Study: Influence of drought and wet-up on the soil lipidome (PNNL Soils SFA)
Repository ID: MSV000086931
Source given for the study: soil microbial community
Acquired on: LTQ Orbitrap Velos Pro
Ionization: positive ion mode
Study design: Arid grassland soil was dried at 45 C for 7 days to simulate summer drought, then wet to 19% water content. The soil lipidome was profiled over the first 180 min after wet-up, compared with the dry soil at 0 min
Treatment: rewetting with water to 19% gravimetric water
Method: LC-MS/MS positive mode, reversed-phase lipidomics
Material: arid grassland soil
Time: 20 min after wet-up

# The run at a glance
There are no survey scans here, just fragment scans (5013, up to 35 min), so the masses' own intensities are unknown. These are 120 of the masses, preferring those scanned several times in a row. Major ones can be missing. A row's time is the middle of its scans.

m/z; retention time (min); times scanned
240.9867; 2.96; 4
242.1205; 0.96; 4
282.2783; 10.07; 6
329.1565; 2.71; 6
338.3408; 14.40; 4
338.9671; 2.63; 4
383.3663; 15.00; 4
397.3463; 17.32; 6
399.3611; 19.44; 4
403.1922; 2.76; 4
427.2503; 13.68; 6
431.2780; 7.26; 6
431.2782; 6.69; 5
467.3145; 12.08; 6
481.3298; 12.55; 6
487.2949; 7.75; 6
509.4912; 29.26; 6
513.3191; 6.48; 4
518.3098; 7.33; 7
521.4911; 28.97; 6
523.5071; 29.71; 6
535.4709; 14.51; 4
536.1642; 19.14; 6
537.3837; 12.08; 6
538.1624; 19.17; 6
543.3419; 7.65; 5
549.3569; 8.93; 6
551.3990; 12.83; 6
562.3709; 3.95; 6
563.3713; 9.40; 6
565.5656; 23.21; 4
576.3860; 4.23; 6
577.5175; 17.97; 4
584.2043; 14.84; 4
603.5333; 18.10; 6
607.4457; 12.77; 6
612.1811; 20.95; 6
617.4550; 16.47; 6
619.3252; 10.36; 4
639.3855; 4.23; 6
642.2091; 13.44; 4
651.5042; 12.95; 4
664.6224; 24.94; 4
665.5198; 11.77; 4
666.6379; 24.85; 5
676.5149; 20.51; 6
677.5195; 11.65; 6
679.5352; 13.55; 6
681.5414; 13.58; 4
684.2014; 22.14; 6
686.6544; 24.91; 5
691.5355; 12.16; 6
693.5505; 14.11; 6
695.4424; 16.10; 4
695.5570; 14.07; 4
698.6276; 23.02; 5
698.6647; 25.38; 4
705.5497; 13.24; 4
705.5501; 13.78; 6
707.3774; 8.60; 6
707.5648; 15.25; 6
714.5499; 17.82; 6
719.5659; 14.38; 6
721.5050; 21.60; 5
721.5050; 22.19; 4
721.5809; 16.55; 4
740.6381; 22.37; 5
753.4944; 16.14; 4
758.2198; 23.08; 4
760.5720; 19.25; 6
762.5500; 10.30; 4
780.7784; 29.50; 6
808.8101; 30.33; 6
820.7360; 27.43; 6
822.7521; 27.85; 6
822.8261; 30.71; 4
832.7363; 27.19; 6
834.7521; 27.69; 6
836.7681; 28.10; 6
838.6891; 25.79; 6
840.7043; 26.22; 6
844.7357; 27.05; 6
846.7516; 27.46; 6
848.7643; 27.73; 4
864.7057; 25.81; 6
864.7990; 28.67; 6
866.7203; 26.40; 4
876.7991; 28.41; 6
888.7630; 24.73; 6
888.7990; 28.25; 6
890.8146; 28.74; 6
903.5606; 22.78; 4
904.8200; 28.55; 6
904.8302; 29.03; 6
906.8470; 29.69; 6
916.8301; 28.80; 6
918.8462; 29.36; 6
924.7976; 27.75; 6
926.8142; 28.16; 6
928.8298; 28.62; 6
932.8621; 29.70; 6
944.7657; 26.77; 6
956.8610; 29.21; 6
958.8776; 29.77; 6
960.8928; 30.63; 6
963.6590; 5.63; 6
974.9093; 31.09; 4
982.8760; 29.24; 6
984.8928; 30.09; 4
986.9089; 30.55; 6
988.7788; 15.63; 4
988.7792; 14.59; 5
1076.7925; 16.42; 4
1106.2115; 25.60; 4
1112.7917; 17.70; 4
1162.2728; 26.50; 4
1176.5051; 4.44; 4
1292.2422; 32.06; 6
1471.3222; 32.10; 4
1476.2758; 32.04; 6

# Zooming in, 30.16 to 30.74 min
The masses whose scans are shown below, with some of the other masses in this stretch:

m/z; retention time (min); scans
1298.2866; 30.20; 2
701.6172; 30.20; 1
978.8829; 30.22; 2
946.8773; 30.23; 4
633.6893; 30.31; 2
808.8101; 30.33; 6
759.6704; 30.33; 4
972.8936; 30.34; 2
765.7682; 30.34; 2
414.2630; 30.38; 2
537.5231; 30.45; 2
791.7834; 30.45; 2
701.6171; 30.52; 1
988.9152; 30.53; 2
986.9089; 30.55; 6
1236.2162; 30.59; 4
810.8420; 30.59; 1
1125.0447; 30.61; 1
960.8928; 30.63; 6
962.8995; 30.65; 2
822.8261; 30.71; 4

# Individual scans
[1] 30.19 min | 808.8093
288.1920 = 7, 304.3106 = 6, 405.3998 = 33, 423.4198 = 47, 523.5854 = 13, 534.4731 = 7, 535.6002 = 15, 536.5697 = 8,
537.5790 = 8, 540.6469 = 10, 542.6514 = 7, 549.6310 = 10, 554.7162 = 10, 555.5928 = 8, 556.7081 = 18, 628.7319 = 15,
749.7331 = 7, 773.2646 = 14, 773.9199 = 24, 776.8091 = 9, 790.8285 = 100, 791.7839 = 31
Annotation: Tentative composition C52H106NO4+. A better scan would help confirm this.

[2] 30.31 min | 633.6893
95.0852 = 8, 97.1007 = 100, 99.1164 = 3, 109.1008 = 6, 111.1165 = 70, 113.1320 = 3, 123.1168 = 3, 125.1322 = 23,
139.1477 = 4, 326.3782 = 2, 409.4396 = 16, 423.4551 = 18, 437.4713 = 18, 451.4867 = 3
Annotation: Ion C44H89O+, likely [M+H]+ of C44H88O; structure open. (p = 0.86).
Peak assignments: 95.0852 = C7H11+; 97.1007 = C7H13+; 109.1008 = C8H13+; 111.1165 = C8H15+; 125.1322 = C9H17+; 409.4396 = C28H57O+; 423.4551 = C29H59O+; 437.4713 = C30H61O+
Candidates for C44H88O [M+H]+, with the chance of each: 2-dotetracontyloxirane, CCCCCCCCCCCCCCCCCCCCCCCCCCCCCCCCCCCCCCCCCCC1CO1: 4%; tetratetracontan-22-one, CCCCCCCCCCCCCCCCCCCCCCC(=O)CCCCCCCCCCCCCCCCCCCCC: 4%; something else: 92%

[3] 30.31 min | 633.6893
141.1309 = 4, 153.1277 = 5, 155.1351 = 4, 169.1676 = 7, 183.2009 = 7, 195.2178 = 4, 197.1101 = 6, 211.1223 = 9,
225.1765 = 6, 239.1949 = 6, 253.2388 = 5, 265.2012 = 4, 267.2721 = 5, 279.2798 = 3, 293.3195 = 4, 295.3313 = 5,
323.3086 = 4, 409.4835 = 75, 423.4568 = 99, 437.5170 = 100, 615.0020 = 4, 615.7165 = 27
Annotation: Tentative composition C44H89O+. A better scan would help confirm this. Some main peaks are unassigned, so the spectrum may be mixed.

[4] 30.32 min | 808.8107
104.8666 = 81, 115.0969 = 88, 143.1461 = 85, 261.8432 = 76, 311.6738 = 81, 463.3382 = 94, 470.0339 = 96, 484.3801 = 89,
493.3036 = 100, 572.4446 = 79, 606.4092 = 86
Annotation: Tentative composition C52H106NO4+. A better scan would help confirm this.

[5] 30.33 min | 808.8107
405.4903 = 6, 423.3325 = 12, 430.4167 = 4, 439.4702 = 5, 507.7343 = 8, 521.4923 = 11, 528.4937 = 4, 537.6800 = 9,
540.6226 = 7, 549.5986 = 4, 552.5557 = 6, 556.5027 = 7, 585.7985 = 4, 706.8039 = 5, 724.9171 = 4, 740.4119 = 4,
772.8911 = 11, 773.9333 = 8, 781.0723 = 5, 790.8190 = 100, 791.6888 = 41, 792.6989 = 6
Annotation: Tentative composition C52H106NO4+. A better scan would help confirm this.

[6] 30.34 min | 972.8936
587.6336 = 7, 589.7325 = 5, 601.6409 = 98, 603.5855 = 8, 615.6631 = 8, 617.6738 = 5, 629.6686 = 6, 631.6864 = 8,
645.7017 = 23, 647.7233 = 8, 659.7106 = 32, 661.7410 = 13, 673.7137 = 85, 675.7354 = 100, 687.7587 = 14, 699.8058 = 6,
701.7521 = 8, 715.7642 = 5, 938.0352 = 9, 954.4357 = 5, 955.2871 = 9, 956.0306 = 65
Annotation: Tentative composition C62H118NO6+.

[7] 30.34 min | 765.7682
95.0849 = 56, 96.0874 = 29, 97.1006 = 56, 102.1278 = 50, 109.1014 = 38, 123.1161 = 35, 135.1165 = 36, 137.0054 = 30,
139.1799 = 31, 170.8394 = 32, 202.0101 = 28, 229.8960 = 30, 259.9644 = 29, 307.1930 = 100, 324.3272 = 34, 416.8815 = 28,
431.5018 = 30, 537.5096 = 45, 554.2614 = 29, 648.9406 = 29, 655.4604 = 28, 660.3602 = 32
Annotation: Tentative composition C50H101O4+. A better scan would help confirm this.

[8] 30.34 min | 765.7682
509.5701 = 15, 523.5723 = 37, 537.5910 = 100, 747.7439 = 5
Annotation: Tentative composition C50H101O4+. A better scan would help confirm this. Some main peaks are unassigned, so the spectrum may be mixed.

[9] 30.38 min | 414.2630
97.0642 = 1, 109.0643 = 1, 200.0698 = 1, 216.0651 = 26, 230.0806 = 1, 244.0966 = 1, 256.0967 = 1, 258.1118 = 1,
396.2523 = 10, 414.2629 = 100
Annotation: Ion C25H36NO4+, likely [M+H]+ of C25H35NO4; structure open. (p = 0.99).
Peak assignments: 216.0651 = C12H10NO3+; 230.0806 = C13H12NO3+; 396.2523 = C25H34NO3+ (loss of H2O); 414.2629 = C25H36NO4+ (precursor)
Candidates for C25H35NO4 [M+H]+, with the chance of each: CCC(C)CC(C)CCC1CCCC(c2c(O)c(-c3ccc(O)cc3)c[nH]c2=O)O1: 21%; CCC(C)CC(C)CCC1CCCC(c2c(O)c(-c3ccccc3)cn(O)c2=O)O1 (in silico): 4%; something else: 75%

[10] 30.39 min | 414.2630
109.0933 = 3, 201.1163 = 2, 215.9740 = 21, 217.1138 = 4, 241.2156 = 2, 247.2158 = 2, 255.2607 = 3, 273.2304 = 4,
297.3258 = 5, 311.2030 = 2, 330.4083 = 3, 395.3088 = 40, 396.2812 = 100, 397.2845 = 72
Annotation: Composition C25H36NO4+; not identified further. A better scan would help confirm this. Some main peaks are unassigned, so the spectrum may be mixed.

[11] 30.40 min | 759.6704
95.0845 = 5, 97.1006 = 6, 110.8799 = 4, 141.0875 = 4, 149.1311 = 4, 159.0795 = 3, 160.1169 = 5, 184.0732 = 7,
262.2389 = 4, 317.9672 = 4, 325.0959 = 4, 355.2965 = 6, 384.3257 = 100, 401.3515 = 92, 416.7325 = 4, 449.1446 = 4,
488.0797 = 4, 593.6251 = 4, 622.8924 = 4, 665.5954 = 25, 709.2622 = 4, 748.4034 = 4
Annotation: By mass alone: 97.1006 C7H13+, 95.0845 C7H11+.

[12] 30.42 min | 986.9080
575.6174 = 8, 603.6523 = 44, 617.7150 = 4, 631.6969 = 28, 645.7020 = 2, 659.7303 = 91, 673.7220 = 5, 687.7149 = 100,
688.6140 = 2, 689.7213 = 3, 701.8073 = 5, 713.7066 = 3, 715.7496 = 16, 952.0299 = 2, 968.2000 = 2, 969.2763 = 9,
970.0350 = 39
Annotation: Tentative composition C63H120NO6+.

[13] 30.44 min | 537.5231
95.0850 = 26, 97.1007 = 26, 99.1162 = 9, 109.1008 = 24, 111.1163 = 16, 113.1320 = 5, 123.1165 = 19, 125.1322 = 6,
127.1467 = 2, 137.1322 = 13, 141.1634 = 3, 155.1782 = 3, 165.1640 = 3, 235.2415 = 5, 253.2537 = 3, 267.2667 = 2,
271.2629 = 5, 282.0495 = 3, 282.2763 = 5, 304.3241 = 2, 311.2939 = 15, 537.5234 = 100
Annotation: Ranked ion formulas (unconfirmed): C35H69O3+ 0.83. If right, neutral C35H68O3, [M+H]+. Under C35H69O3+: fragment formulas: 311.2939 C20H39O2+, 271.2629 C17H35O2+, 267.2667 C18H35O+, 235.2415 C17H31+, 165.1640 C12H21+, 155.1782 C11H23+, 141.1634 C10H21+, 137.1322 C10H17+, 125.1322 C9H17+, 123.1165 C9H15+, 113.1320 C8H17+, 111.1163 C8H15+, 109.1008 C8H13+, 99.1162 C7H15+, 97.1007 C7H13+, 95.0850 C7H11+.

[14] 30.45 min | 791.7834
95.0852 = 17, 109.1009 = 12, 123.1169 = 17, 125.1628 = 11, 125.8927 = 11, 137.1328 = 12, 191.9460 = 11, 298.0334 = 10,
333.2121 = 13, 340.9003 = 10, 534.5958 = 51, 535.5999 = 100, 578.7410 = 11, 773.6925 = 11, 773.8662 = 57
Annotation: Tentative composition C52H103O4+. Another ion of the same compound would help confirm this.

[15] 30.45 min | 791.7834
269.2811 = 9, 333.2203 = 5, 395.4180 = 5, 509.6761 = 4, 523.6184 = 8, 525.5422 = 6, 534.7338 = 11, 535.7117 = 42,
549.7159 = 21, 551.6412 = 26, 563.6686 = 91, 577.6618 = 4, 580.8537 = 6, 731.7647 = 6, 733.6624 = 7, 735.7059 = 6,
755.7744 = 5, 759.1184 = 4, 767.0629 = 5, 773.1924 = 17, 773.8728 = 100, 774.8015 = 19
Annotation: Tentative composition C52H103O4+. Another ion of the same compound would help confirm this.

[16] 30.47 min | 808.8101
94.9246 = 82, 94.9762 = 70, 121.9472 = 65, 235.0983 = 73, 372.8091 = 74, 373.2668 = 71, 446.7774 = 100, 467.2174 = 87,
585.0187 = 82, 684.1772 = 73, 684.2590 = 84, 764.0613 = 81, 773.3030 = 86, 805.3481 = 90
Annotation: Tentative composition C52H106NO4+. A better scan would help confirm this.

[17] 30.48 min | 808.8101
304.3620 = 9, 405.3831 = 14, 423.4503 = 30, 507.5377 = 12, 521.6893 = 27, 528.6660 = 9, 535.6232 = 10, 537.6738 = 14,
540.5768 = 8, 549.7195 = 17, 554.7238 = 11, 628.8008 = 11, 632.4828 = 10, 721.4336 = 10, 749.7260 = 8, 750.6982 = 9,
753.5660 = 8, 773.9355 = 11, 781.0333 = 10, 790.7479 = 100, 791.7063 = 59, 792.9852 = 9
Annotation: Tentative composition C52H106NO4+. A better scan would help confirm this.

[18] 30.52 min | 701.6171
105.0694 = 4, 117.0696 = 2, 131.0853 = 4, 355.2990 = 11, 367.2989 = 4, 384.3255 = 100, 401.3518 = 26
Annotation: [M+H]+ of C44H80N2O4; a weak lead is CCCCCCC(O)CCCCCCCCCCC(=O)NCc1cccc(CNC(=O)CCCCCCCCCCC(O)CCCCCC)c1 or something close to it. (p = 0.54).
Peak assignments: 105.0694 = C8H9+; 131.0853 = C10H11+; 355.2990 = C25H39O+; 367.2989 = C26H39O+; 384.3255 = C26H42NO+; 401.3518 = C26H45N2O+

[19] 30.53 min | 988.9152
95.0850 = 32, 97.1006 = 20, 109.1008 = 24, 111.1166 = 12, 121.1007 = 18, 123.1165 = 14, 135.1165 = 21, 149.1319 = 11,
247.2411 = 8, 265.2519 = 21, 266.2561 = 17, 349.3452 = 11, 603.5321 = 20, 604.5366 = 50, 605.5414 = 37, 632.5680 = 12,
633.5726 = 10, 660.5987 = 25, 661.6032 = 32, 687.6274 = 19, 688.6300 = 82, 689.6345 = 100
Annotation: Composition C63H120NO6+; not identified further. What was isolated is the M+2 isotope of that ion.

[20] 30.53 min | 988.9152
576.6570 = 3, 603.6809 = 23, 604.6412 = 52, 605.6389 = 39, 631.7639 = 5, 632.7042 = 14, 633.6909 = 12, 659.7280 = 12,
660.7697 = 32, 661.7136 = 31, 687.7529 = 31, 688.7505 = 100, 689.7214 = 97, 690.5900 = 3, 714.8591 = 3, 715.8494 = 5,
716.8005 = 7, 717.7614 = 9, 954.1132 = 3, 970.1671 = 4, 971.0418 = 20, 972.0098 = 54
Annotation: Tentative composition C63H120NO6+. What was isolated is the M+2 isotope of that ion.

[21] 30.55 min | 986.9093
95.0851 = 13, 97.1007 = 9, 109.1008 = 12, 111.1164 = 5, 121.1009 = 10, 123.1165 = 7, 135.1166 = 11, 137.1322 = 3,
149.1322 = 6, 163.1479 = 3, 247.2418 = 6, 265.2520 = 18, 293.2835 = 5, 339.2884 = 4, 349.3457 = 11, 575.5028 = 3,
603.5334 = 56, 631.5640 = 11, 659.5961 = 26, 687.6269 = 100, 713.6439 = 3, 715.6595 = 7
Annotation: triacylglycerol; TG 60:3; C63H116O6; [M+NH4]+.
Peak assignments: 95.0851 = C7H11+; 97.1007 = C7H13+; 109.1008 = C8H13+; 111.1164 = C8H15+; 121.1009 = C9H13+; 123.1165 = C9H15+; 135.1166 = C10H15+; 149.1322 = C11H17+; 247.2418 = C18H31+; 265.2520 = C18H33O+; 293.2835 = C20H37O+; 349.3457 = C24H45O+; 603.5334 = C39H71O4+; 631.5640 = C41H75O4+; 659.5961 = C43H79O4+; 687.6269 = C45H83O4+; 715.6595 = C47H87O4+

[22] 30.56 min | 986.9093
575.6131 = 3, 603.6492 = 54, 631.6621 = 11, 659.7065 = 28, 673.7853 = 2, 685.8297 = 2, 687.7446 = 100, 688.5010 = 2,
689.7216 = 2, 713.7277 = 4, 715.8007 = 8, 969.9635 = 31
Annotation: Tentative composition C63H120NO6+.

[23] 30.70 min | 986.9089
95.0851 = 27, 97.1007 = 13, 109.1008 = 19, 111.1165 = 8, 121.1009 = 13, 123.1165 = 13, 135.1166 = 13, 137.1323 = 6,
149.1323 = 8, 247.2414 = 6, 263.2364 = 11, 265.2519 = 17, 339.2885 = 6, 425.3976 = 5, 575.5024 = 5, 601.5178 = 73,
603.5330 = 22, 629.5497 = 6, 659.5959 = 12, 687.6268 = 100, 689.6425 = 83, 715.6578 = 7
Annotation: [M+NH4]+ of TG 60:3, C63H116O6 (rule-based lipid annotation).
Peak assignments: 95.0851 = C7H11+; 97.1007 = C7H13+; 109.1008 = C8H13+; 111.1165 = C8H15+; 121.1009 = C9H13+; 123.1165 = C9H15+; 135.1166 = C10H15+; 137.1323 = C10H17+; 149.1323 = C11H17+; 247.2414 = C18H31+; 263.2364 = C18H31O+; 265.2519 = C18H33O+; 339.2885 = C21H39O3+; 425.3976 = C27H53O3+; 575.5024 = C37H67O4+; 601.5178 = C39H69O4+; 603.5330 = C39H71O4+; 629.5497 = C41H73O4+; 659.5959 = C43H79O4+; 687.6268 = C45H83O4+; 689.6425 = C45H85O4+; 715.6578 = C47H87O4+

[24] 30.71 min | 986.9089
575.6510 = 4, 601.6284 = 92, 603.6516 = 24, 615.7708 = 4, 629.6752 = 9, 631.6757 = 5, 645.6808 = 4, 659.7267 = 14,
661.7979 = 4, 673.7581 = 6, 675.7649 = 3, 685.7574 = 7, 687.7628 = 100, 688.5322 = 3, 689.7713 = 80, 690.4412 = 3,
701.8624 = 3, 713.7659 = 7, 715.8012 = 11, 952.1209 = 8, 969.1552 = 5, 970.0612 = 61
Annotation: Composition C63H120NO6+; not identified further. (p = 0.97). Class: Glycerolipids.
Peak assignments: 601.6284 = C42H81O+; 631.6757 = C44H87O+; 673.7581 = C48H97+; 685.7574 = C49H97+; 715.8012 = C51H103+

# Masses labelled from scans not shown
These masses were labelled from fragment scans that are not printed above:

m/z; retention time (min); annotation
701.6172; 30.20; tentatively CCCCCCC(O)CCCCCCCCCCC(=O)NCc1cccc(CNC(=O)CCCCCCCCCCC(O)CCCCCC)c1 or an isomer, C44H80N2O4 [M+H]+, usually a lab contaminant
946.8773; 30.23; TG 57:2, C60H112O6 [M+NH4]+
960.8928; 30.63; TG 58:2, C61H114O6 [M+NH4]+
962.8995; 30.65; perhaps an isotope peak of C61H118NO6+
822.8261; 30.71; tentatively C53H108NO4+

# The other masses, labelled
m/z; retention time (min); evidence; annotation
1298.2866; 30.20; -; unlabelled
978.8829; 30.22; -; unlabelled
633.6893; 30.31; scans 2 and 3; probably C44H88O [M+H]+
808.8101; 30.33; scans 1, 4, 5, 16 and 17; tentatively C52H106NO4+
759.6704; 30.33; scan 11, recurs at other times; unlabelled (perhaps background, or a peak's tail)
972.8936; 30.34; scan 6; tentatively C62H118NO6+
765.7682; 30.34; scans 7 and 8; tentatively C50H101O4+
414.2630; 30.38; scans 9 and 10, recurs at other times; probably C25H35NO4 [M+H]+ (perhaps background, or a peak's tail)
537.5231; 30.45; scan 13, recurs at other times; unlabelled (perhaps background, or a peak's tail)
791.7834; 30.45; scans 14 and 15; tentatively C52H103O4+
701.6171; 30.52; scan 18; tentatively CCCCCCC(O)CCCCCCCCCCC(=O)NCc1cccc(CNC(=O)CCCCCCCCCCC(O)CCCCCC)c1 or an isomer, C44H80N2O4 [M+H]+, usually a lab contaminant
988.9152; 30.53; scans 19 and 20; perhaps an isotope peak of C63H120NO6+
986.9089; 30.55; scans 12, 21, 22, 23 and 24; TG 60:3, C63H116O6 [M+NH4]+
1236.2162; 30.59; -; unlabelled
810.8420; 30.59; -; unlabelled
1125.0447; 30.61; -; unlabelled